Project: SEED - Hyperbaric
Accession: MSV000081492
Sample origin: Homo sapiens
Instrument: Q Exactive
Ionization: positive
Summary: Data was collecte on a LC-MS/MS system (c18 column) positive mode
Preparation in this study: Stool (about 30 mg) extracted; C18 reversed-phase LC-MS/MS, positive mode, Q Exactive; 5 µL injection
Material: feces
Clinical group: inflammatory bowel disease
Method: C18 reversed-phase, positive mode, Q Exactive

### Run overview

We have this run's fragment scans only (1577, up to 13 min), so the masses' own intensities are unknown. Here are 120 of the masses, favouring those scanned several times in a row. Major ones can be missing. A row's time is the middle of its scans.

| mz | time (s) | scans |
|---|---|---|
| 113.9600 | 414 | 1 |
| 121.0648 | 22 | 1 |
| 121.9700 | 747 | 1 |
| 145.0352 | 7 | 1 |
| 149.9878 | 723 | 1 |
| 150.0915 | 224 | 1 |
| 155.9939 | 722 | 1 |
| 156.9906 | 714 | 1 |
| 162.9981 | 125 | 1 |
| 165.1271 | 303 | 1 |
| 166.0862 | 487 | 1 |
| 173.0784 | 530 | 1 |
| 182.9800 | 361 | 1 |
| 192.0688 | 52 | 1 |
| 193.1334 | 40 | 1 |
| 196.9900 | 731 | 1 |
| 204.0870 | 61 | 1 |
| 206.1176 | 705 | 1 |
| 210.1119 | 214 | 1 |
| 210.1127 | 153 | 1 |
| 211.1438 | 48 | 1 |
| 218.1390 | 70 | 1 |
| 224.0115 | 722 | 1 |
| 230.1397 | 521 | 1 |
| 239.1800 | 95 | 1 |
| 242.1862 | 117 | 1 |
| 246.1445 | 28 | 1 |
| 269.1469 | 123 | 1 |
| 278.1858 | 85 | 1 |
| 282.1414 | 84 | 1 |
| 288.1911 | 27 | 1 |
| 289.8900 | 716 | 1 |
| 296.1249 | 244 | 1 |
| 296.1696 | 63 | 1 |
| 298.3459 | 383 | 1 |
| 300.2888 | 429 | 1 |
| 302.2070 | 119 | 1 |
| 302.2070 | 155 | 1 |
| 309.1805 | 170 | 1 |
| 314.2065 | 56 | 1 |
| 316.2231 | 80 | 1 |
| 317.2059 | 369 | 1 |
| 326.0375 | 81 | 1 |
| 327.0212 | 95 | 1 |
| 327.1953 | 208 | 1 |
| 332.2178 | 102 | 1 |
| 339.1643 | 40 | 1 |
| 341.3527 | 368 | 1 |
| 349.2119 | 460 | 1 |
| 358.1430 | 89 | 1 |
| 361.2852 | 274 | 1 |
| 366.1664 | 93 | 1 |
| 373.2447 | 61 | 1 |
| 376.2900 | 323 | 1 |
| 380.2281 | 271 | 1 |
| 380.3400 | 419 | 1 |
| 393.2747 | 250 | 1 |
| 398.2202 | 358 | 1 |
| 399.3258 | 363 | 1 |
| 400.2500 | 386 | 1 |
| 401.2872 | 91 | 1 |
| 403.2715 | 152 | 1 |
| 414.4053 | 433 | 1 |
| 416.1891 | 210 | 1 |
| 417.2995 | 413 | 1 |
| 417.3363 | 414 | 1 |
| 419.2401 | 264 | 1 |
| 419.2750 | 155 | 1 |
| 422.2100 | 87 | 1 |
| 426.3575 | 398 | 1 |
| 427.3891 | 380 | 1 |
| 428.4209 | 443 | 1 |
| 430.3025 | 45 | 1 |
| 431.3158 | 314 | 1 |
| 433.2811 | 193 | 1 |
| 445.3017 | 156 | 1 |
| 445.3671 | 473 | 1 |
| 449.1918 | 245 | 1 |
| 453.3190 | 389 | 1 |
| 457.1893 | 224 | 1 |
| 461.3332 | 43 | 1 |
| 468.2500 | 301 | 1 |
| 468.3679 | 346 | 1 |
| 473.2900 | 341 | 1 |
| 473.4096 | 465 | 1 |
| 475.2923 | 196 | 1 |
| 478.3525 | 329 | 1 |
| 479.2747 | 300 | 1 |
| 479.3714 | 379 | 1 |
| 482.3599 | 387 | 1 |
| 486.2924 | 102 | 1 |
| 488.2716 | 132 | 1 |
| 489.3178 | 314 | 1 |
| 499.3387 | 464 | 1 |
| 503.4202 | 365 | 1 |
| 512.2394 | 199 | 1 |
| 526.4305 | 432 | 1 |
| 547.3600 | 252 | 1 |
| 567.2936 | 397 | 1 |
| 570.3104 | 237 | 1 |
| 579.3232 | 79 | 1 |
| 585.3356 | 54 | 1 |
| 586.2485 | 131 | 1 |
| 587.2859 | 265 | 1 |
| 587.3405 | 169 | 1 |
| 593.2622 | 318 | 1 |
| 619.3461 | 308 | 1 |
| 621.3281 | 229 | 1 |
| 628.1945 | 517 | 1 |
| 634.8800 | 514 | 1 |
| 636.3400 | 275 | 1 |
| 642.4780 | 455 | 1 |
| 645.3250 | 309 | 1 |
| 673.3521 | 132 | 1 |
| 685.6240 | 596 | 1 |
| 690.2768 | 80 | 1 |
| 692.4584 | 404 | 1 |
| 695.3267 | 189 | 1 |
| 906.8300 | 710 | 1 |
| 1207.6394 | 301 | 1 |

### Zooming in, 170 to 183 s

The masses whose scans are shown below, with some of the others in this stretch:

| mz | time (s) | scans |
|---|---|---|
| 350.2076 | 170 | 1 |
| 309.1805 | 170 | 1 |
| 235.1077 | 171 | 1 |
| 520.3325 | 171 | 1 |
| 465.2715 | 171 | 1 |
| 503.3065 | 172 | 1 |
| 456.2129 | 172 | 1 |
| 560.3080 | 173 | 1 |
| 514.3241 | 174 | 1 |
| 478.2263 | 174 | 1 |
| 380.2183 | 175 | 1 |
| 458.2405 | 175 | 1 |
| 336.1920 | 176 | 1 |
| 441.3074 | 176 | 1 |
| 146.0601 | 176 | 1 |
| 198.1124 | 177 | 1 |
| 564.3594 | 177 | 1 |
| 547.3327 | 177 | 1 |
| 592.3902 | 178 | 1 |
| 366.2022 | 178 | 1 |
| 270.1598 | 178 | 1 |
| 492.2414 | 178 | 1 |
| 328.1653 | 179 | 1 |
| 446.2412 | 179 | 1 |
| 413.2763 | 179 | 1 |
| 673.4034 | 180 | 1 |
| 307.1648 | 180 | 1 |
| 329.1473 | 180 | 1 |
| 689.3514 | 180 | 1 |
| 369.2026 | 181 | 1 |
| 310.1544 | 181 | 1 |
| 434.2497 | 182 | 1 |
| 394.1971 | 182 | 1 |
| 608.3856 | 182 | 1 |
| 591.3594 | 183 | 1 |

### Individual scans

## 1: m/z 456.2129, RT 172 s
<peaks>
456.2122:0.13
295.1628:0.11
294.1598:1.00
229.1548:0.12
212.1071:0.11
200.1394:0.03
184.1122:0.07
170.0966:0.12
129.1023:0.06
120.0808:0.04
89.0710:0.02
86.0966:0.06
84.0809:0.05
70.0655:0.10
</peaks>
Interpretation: Neutral losses: C6H10O5 to 294.1598. Ranked ion formulas (unconfirmed): C24H30N3O6+, score 0.81. The first would be C24H29N3O6 as [M+H]+. If C24H30N3O6+: fragments: 294.1598 C18H20N3O+, 229.1548 C11H21N2O3+, 212.1071 C14H14NO+, 184.1122 C13H14N+, 170.0966 C12H12N+, 129.1023 C6H13N2O+, 86.0966 C5H12N+, 84.0809 C5H10N+, 70.0655 C4H8N+. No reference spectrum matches.

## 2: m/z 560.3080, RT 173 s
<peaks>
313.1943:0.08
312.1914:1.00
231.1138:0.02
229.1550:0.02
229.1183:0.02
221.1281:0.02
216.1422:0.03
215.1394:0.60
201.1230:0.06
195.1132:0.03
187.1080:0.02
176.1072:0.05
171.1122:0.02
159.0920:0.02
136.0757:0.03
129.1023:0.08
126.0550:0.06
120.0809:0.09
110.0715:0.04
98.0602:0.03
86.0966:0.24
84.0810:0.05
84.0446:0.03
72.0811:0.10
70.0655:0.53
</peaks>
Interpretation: Likely formula C28H41N5O7 ([M+H]+, ion C28H42N5O7+). Class: Polypeptides. A better scan would help confirm this.
Peak formulas, by exact mass: 70.0655 C4H8N+; 72.0811 C4H10N+; 84.0810 C5H10N+; 86.0966 C5H12N+; 110.0715 C5H8N3+; 120.0809 C8H10N+; 126.0550 C6H8NO2+; 129.1023 C6H13N2O+; 176.1072 C11H14NO+; 201.1230 C9H17N2O3+; 215.1394 C10H19N2O3+; 312.1914 C15H26N3O4+
Structure candidates for C28H41N5O7 [M+H]+, most likely first: CC(C)C(NC(=O)C1CCCN1C(=O)C1CCCN1C(=O)C(NC(=O)C(N)Cc1ccccc1)C(C)O)C(=O)O (in silico), p=0.19; something else, p=0.81

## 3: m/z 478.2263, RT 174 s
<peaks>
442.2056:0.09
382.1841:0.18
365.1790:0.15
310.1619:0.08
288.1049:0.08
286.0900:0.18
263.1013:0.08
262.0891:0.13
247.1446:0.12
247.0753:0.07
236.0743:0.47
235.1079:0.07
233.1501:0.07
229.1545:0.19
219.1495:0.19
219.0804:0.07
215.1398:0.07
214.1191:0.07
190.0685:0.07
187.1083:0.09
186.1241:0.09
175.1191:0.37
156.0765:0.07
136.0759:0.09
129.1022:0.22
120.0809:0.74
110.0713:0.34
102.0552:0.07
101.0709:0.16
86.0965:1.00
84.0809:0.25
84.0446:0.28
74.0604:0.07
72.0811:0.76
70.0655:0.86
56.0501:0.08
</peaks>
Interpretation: Fragments with one fitting formula: 156.0765 C6H10N3O2+, 136.0759 C8H10NO+, 129.1022 C6H13N2O+, 120.0809 C8H10N+, 110.0713 C5H8N3+, 102.0552 C4H8NO2+, 101.0709 C4H9N2O+, 86.0965 C5H12N+, 84.0809 C5H10N+, 84.0446 C4H6NO+, 74.0604 C3H8NO+, 72.0811 C4H10N+, 70.0655 C4H8N+, 56.0501 C3H6N+. Often a marker: 120.0809 (phenylalanine immonium), 110.0713 (histidine immonium), 86.0965 (leucine or isoleucine immonium); isomers are possible. Formula: undetermined. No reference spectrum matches.

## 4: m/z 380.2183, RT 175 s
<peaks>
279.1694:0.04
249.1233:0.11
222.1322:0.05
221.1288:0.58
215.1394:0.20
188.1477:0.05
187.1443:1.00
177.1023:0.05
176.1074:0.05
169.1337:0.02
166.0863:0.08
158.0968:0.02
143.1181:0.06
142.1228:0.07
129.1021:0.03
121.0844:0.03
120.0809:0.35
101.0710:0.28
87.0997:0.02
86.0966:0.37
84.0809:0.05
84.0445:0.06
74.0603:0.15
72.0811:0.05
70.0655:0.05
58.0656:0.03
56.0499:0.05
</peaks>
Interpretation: Likely formula C19H29N3O5 ([M+H]+, ion C19H30N3O5+). Class: Polypeptides.
Peak formulas, by exact mass: 56.0499 C3H6N+; 70.0655 C4H8N+; 72.0811 C4H10N+; 74.0603 C3H8NO+; 84.0445 C4H6NO+; 84.0809 C5H10N+; 86.0966 C5H12N+; 101.0710 C4H9N2O+; 120.0809 C8H10N+; 142.1228 C8H16NO+; 143.1181 C7H15N2O+; 166.0863 C9H12NO2+; 176.1074 C11H14NO+; 177.1023 C10H13N2O+; 187.1443 C9H19N2O2+; 215.1394 C10H19N2O3+; 221.1288 C12H17N2O2+; 249.1233 C13H17N2O3+; 279.1694 C15H23N2O3+
Structure candidates for C19H29N3O5 [M+H]+, most likely first: Thr-Phe-Ile, CCC(C)C(NC(=O)C(Cc1ccccc1)NC(=O)C(N)C(C)O)C(=O)O, p=0.16; Thr-Phe-Leu, CC(C)CC(NC(=O)C(Cc1ccccc1)NC(=O)C(N)C(C)O)C(=O)O, p=0.05; something else, p=0.79

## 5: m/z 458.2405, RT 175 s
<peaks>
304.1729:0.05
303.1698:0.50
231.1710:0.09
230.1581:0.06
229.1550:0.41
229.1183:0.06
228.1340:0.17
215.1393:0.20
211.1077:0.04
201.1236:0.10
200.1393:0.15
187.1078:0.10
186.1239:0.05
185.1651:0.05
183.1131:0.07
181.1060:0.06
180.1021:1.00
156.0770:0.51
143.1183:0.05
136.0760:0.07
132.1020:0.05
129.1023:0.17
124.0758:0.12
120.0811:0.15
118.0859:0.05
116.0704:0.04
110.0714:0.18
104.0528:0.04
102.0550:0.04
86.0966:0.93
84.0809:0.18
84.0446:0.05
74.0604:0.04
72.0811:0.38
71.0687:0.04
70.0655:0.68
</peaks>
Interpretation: Tentative composition C23H32N5O5+. This ion alone may not settle the call.
Peak formulas, by exact mass: 70.0655 C4H8N+; 72.0811 C4H10N+; 74.0604 C3H8NO+; 84.0446 C4H6NO+; 84.0809 C5H10N+; 86.0966 C5H12N+; 102.0550 C4H8NO2+; 110.0714 C5H8N3+; 116.0704 C5H10NO2+; 118.0859 C5H12NO2+; 120.0811 C8H10N+; 124.0758 C7H10NO+; 129.1023 C6H13N2O+; 132.1020 C6H14NO2+; 136.0760 C8H10NO+; 143.1183 C7H15N2O+; 156.0770 C6H10N3O2+; 180.1021 C10H14NO2+; 183.1131 C9H15N2O2+; 185.1651 C10H21N2O+; 186.1239 C8H16N3O2+; 187.1078 C8H15N2O3+; 200.1393 C9H18N3O2+; 201.1236 C9H17N2O3+; 215.1393 C10H19N2O3+; 228.1340 C10H18N3O3+; 229.1183 C10H17N2O4+; 229.1550 C11H21N2O3+; 231.1710 C11H23N2O3+; 303.1698 C17H23N2O3+

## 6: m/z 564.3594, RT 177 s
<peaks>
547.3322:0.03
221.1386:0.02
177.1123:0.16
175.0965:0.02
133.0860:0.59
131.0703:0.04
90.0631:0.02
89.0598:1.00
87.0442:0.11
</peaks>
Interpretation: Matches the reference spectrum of dodecaethylene glycol. Formula C24H50O13, ion [M+NH4]+, structure OCCOCCOCCOCCOCCOCCOCCOCCOCCOCCOCCOCCO.
Peak formulas, by exact mass: 87.0442 C4H7O2+; 89.0598 C4H9O2+ from *CCOCCO; 131.0703 C6H11O3+; 133.0860 C6H13O3+ from *CCOCCOCCO; 175.0965 C8H15O4+; 177.1123 C8H17O4+ from *CCOCCOCCOCCO; 221.1386 C10H21O5+ from *CCOCCOCCOCCOCCO; 547.3322 C24H51O13+ (loss of NH3)

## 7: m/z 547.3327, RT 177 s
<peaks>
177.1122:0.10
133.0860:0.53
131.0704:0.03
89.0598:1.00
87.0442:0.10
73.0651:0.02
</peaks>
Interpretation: Elutes with scan 6, and together they fit one molecule, C24H50O13, as [M+NH4]+ there and [M+H]+ here. Likely dodecaethylene glycol, OCCOCCOCCOCCOCCOCCOCCOCCOCCOCCOCCOCCO (C24H50O13, [M+H]+).
Peak formulas, by exact mass: 87.0442 C4H7O2+; 89.0598 C4H9O2+ from *CCOCCO; 133.0860 C6H13O3+ from *CCOCCOCCO; 177.1122 C8H17O4+ from *CCOCCOCCOCCO
Structure candidates for C24H50O13 [M+H]+, most likely first: dodecaethylene glycol, OCCOCCOCCOCCOCCOCCOCCOCCOCCOCCOCCOCCO, p=0.84; something else, p=0.16

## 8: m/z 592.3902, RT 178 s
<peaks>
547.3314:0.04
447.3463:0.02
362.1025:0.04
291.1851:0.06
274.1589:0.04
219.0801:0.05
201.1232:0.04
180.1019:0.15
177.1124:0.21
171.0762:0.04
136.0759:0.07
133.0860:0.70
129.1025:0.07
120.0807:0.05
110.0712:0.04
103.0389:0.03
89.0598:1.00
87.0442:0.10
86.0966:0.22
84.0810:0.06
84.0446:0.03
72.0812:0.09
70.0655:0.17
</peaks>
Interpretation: Tentative composition C26H58NO13+.
Peak formulas, by exact mass: 87.0442 C4H7O2+; 89.0598 C4H9O2+; 133.0860 C6H13O3+; 177.1124 C8H17O4+; 180.1019 C10H14NO2+; 219.0801 C16H11O+

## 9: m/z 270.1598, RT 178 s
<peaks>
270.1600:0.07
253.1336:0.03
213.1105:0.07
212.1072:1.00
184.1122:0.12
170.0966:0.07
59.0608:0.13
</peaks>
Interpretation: Ion formula C16H20N3O+; adduct and structure open.
Peak formulas, by exact mass: 59.0608 C2H7N2+; 170.0966 C12H12N+; 184.1122 C13H14N+ (loss of C3H6N2O); 212.1072 C14H14NO+ (loss of C2H6N2); 270.1600 precursor

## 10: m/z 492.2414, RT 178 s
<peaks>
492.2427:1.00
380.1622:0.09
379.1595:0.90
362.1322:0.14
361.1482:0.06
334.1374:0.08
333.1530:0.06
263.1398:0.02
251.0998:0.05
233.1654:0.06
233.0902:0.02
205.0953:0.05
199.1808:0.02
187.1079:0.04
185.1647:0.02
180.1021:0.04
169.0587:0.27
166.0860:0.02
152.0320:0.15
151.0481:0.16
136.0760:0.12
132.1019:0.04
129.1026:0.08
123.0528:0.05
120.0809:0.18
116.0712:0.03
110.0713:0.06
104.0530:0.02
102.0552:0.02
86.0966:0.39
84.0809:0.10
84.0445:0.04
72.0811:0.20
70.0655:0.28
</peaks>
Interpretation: Likely formula C21H35N5O7 ([M+Na]+, ion C21H35N5NaO7+).
Peak formulas, by exact mass: 70.0655 C4H8N+; 72.0811 C4H10N+; 84.0445 C4H6NO+; 84.0809 C5H10N+; 86.0966 C5H12N+; 110.0713 C5H8N3+; 120.0809 C8H10N+; 123.0528 C4H8N2NaO+; 129.1026 C6H13N2O+; 132.1019 C6H14NO2+; 136.0760 C8H10NO+; 151.0481 C5H8N2NaO2+; 152.0320 C5H7NNaO3+; 169.0587 C5H10N2NaO3+; 180.1021 C10H14NO2+; 205.0953 C9H14N2NaO2+; 233.1654 C14H21N2O+; 333.1530 C14H22N4NaO4+; 334.1374 C14H21N3NaO5+; 361.1482 C15H22N4NaO5+; 362.1322 C15H21N3NaO6+; 379.1595 C15H24N4NaO6+; 492.2427 precursor
Structure candidates for C21H35N5O7 [M+Na]+, most likely first: CCC(C)C(NC(=O)C(CCC(N)=O)NC(=O)C(NC(=O)C1CCC(=O)N1)C(C)C)C(=O)O (in silico), p=0.11; CC(C)CC(NC(=O)C(CCC(N)=O)NC(=O)C(NC(=O)C1CCC(=O)N1)C(C)C)C(=O)O (in silico), p=0.03; something else, p=0.86

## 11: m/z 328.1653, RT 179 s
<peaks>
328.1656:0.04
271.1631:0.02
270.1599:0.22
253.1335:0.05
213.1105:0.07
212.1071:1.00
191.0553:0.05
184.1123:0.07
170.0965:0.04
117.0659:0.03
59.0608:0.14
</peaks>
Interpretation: Tentative composition C18H22N3O3+.
Peak formulas, by exact mass: 59.0608 C2H7N2+; 170.0965 C12H12N+; 184.1123 C13H14N+; 212.1071 C14H14NO+; 253.1335 C16H17N2O+ (loss of C2H5NO2); 270.1599 C16H20N3O+ (loss of C2H2O2); 328.1656 precursor

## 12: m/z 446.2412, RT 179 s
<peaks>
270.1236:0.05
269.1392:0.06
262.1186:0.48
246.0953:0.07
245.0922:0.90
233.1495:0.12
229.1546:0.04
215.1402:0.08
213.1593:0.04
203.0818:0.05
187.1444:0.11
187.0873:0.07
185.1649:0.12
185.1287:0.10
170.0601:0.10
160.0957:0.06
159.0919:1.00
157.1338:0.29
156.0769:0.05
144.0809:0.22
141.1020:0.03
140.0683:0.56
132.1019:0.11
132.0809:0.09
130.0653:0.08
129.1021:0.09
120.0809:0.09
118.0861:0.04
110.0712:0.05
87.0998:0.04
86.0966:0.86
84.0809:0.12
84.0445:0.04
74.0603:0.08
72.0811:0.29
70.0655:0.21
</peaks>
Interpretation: Likely formula C22H31N5O5 ([M+H]+, ion C22H32N5O5+). Class: Polypeptides.
Peak formulas, by exact mass: 70.0655 C4H8N+; 72.0811 C4H10N+; 74.0603 C3H8NO+; 84.0445 C4H6NO+; 84.0809 C5H10N+; 86.0966 C5H12N+; 110.0712 C5H8N3+; 120.0809 C8H10N+; 129.1021 C6H13N2O+; 130.0653 C9H8N+; 132.0809 C9H10N+; 132.1019 C6H14NO2+; 144.0809 C10H10N+; 156.0769 C6H10N3O2+; 157.1338 C8H17N2O+; 159.0919 C10H11N2+; 170.0601 C11H8NO+; 185.1287 C9H17N2O2+; 185.1649 C10H21N2O+; 187.0873 C11H11N2O+; 187.1444 C9H19N2O2+; 203.0818 C11H11N2O2+; 213.1593 C11H21N2O2+; 229.1546 C11H21N2O3+; 233.1495 C10H21N2O4+; 245.0922 C13H13N2O3+; 262.1186 C13H16N3O3+; 270.1236 C15H16N3O2+
Structure candidates for C22H31N5O5 [M+H]+, most likely first: CC(C)CC(NC(=O)C(C)N)C(=O)NC(Cc1c[nH]c2ccccc12)C(=O)NCC(=O)O (in silico), p=0.07; CCC(C)C(NC(=O)C(C)N)C(=O)NC(Cc1c[nH]c2ccccc12)C(=O)NCC(=O)O (in silico), p=0.03; something else, p=0.90

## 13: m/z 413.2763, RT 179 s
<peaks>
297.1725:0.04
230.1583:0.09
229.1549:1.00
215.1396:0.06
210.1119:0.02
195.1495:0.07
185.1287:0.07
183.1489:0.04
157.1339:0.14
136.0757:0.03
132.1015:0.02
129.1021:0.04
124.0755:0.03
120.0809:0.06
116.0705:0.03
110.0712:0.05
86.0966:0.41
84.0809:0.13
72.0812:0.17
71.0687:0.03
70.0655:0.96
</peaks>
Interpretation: Likely formula C20H36N4O5 ([M+H]+, ion C20H37N4O5+).
Peak formulas, by exact mass: 70.0655 C4H8N+; 72.0812 C4H10N+; 84.0809 C5H10N+; 86.0966 C5H12N+; 110.0712 C5H8N3+; 120.0809 C8H10N+; 129.1021 C6H13N2O+; 157.1339 C8H17N2O+; 185.1287 C9H17N2O2+; 195.1495 C11H19N2O+; 215.1396 C10H19N2O3+; 229.1549 C11H21N2O3+

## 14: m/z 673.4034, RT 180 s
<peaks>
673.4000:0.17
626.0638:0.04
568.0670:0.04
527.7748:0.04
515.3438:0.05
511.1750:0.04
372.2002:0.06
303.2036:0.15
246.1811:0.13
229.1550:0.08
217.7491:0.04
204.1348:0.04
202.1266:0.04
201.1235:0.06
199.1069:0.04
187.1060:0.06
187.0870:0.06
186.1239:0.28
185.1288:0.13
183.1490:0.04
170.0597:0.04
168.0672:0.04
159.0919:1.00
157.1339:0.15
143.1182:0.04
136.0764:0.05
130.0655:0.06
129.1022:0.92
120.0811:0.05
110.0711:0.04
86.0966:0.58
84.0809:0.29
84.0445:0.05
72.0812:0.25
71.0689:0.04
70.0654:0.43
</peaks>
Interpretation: Likely formula C33H52N8O7 ([M+H]+, ion C33H53N8O7+). Class: Polypeptides.
Peak formulas, by exact mass: 70.0654 C4H8N+; 72.0812 C4H10N+; 84.0445 C4H6NO+; 84.0809 C5H10N+; 86.0966 C5H12N+; 110.0711 C5H8N3+; 120.0811 C8H10N+; 129.1022 C6H13N2O+; 130.0655 C9H8N+; 136.0764 C8H10NO+; 157.1339 C8H17N2O+; 159.0919 C10H11N2+; 170.0597 C11H8NO+; 185.1288 C9H17N2O2+; 186.1239 C8H16N3O2+; 187.0870 C11H11N2O+; 201.1235 C9H17N2O3+; 229.1550 C11H21N2O3+; 246.1811 C11H24N3O3+; 673.4000 precursor

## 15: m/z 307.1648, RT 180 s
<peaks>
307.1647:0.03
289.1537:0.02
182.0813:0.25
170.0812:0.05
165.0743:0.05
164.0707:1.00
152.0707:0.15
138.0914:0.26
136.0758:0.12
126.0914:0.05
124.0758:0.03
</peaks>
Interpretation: Ion formula C16H23N2O4+; adduct and structure open.
Peak formulas, by exact mass: 126.0914 C7H12NO+; 136.0758 C8H10NO+; 138.0914 C8H12NO+; 152.0707 C8H10NO2+; 164.0707 C9H10NO2+; 170.0812 C8H12NO3+; 182.0813 C9H12NO3+; 307.1647 precursor

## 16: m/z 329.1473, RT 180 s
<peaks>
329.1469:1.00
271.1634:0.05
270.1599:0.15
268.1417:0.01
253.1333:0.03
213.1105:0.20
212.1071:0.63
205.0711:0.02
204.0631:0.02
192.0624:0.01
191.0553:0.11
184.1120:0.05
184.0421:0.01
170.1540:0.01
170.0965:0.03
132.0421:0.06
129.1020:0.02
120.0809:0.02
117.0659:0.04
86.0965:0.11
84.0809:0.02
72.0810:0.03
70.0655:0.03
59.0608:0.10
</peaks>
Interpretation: Tentative composition C16H22N2NaO4+.
Peak formulas, by exact mass: 59.0608 C2H7N2+; 70.0655 C4H8N+; 72.0810 C4H10N+; 86.0965 C5H12N+; 117.0659 C4H9N2O2+; 132.0421 C6H7NNaO+; 170.0965 C12H12N+; 184.1120 C13H14N+; 191.0553 C8H10NNaO3+•; 212.1071 C14H14NO+; 253.1333 C16H17N2O+; 329.1469 precursor

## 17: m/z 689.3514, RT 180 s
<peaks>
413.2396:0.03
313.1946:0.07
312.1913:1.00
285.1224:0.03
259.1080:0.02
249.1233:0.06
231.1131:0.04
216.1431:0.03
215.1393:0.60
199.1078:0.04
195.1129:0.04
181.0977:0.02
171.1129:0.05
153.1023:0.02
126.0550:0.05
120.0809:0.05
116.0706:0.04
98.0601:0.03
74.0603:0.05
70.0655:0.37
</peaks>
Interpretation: Likely formula C33H48N6O10 ([M+H]+, ion C33H49N6O10+).
Peak formulas, by exact mass: 70.0655 C4H8N+; 74.0603 C3H8NO+; 120.0809 C8H10N+; 126.0550 C6H8NO2+; 171.1129 C8H15N2O2+; 215.1393 C10H19N2O3+; 249.1233 C13H17N2O3+; 312.1913 C15H26N3O4+
Structure candidates for C33H48N6O10 [M+H]+, most likely first: CC(C)C(NC(=O)C1CCCN1C(=O)C1CCCN1C(=O)C(NC(=O)C(Cc1ccccc1)NC(=O)C(N)CCC(=O)O)C(C)O)C(=O)O (in silico), p=0.21; something else, p=0.79

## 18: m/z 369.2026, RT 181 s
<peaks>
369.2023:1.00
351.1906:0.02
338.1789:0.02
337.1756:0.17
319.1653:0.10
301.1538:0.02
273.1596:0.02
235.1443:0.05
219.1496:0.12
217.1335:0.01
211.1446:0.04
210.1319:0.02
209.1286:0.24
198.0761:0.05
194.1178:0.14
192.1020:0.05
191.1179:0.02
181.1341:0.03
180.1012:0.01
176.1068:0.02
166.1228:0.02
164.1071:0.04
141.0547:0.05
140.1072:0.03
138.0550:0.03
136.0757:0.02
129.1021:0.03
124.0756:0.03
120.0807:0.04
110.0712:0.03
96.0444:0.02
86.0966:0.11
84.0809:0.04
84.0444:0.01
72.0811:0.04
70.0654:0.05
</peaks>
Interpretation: Neutral losses: CH4O to 337.1756. Ranked ion formulas (unconfirmed): C18H29N2O6+, score 0.81. The first would be C18H28N2O6 as [M+H]+. If C18H29N2O6+: assigned ions: 351.1906 C18H27N2O5+, 337.1756 C17H25N2O5+, 319.1653 C17H23N2O4+, 301.1538 C17H21N2O3+, 273.1596 C16H21N2O2+, 235.1443 C13H19N2O2+, 219.1496 C13H19N2O+, 217.1335 C13H17N2O+, 211.1446 C11H19N2O2+, 209.1286 C11H17N2O2+, 198.0761 C9H12NO4+, 194.1178 C11H16NO2+, 192.1020 C11H14NO2+, 191.1179 C11H15N2O+, 181.1341 C10H17N2O+, 180.1012 C10H14NO2+, 176.1068 C11H14NO+, 166.1228 C10H16NO+, 164.1071 C10H14NO+, 141.0547 C7H9O3+, 140.1072 C8H14NO+, 138.0550 C7H8NO2+, 136.0757 C8H10NO+, 129.1021 C6H13N2O+, 124.0756 C7H10NO+, 120.0807 C8H10N+, 96.0444 C5H6NO+, 86.0966 C5H12N+, 84.0809 C5H10N+, 84.0444 C4H6NO+, 72.0811 C4H10N+, 70.0654 C4H8N+. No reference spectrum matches.

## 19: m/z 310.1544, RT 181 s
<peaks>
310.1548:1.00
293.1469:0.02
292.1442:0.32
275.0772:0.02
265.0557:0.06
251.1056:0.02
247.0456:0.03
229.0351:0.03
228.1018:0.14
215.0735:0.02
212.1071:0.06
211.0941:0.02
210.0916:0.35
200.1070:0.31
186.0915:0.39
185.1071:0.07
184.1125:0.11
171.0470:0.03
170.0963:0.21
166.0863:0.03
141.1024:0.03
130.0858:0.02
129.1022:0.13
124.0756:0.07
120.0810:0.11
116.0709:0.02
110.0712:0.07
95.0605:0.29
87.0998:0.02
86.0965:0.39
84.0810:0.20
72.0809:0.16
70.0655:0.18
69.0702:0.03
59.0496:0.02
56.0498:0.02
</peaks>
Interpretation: Likely formula C18H19N3O2 ([M+H]+, ion C18H20N3O2+).
Peak formulas, by exact mass: 56.0498 C3H6N+; 59.0496 C3H7O+; 69.0702 C5H9+; 70.0655 C4H8N+; 72.0809 C4H10N+; 84.0810 C5H10N+; 86.0965 C5H12N+; 95.0605 C5H7N2+; 110.0712 C5H8N3+; 120.0810 C8H10N+; 124.0756 C7H10NO+; 129.1022 C6H13N2O+; 130.0858 C6H12NO2+; 141.1024 C7H13N2O+; 166.0863 C9H12NO2+; 170.0963 C12H12N+; 184.1125 C13H14N+; 185.1071 C12H13N2+; 186.0915 C12H12NO+; 200.1070 C13H14NO+; 210.0916 C14H12NO+; 212.1071 C14H14NO+ (loss of C4H6N2O); 228.1018 C14H14NO2+ (loss of C4H6N2); 292.1442 C18H18N3O+ (loss of H2O); 310.1548 precursor
Structure candidates for C18H19N3O2 [M+H]+, most likely first: Cc1nccn1CC1CCc2c(c3cccc(O)c3n2C)C1=O, p=0.15; Cc1nccn1CC1CC(O)c2c(c3ccccc3n2C)C1=O, p=0.03; something else, p=0.82

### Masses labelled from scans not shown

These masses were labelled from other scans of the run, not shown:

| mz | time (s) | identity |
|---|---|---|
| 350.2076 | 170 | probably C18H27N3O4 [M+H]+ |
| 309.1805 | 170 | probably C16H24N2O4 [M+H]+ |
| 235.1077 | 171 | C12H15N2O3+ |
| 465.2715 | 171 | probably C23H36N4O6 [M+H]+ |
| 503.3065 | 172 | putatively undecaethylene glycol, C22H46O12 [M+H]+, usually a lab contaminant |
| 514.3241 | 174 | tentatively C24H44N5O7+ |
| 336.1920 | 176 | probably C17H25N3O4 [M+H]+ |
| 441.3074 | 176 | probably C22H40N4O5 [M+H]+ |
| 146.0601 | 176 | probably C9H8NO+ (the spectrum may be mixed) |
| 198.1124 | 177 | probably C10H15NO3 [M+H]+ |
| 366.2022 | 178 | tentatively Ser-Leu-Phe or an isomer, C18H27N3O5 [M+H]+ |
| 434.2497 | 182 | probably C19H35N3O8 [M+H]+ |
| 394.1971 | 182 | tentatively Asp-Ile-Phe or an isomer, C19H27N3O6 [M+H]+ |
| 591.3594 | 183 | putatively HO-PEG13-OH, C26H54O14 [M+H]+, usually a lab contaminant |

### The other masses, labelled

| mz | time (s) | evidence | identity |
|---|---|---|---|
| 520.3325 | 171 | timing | probably [M+NH4]+ of the molecule that gives 503.3065 (putatively undecaethylene glycol), usually a lab contaminant |
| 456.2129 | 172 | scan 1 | unlabelled |
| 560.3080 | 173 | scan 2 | probably C28H41N5O7 [M+H]+ |
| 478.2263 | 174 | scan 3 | unlabelled |
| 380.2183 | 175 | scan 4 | probably C19H29N3O5 [M+H]+ |
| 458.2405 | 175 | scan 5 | tentatively C23H32N5O5+ |
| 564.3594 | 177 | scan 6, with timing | probably [M+NH4]+ of the molecule that gives 547.3327 (likely dodecaethylene glycol), usually a lab contaminant |
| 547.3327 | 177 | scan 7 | likely dodecaethylene glycol, C24H50O13 [M+H]+, usually a lab contaminant |
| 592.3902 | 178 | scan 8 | tentatively C26H58NO13+ |
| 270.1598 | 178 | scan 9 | C16H20N3O+ |
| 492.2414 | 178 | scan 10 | probably C21H35N5O7 [M+Na]+ |
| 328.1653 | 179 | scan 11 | tentatively C18H22N3O3+ |
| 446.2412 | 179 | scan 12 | probably C22H31N5O5 [M+H]+ |
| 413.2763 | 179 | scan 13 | probably C20H36N4O5 [M+H]+ |
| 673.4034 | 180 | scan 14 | probably C33H52N8O7 [M+H]+ |
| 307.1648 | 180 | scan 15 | C16H23N2O4+ |
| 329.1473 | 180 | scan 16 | tentatively C16H22N2NaO4+ |
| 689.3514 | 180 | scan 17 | probably C33H48N6O10 [M+H]+ |
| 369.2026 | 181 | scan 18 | unlabelled |
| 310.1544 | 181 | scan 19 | probably C18H19N3O2 [M+H]+ |
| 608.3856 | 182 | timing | probably [M+NH4]+ of the molecule that gives 591.3594 (putatively HO-PEG13-OH), usually a lab contaminant |

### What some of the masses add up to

- At 172 s, 2 masses probably come from one molecule, putatively undecaethylene glycol (C22H46O12), usually a lab contaminant: 503.3065 [M+H]+ and 520.3325 [M+NH4]+.
- At 177 s, 2 masses probably come from one molecule, likely dodecaethylene glycol (C24H50O13), usually a lab contaminant: 547.3327 [M+H]+ and 564.3594 [M+NH4]+.
- At 183 s, 2 masses probably come from one molecule, putatively HO-PEG13-OH (C26H54O14), usually a lab contaminant: 591.3594 [M+H]+ and 608.3856 [M+NH4]+.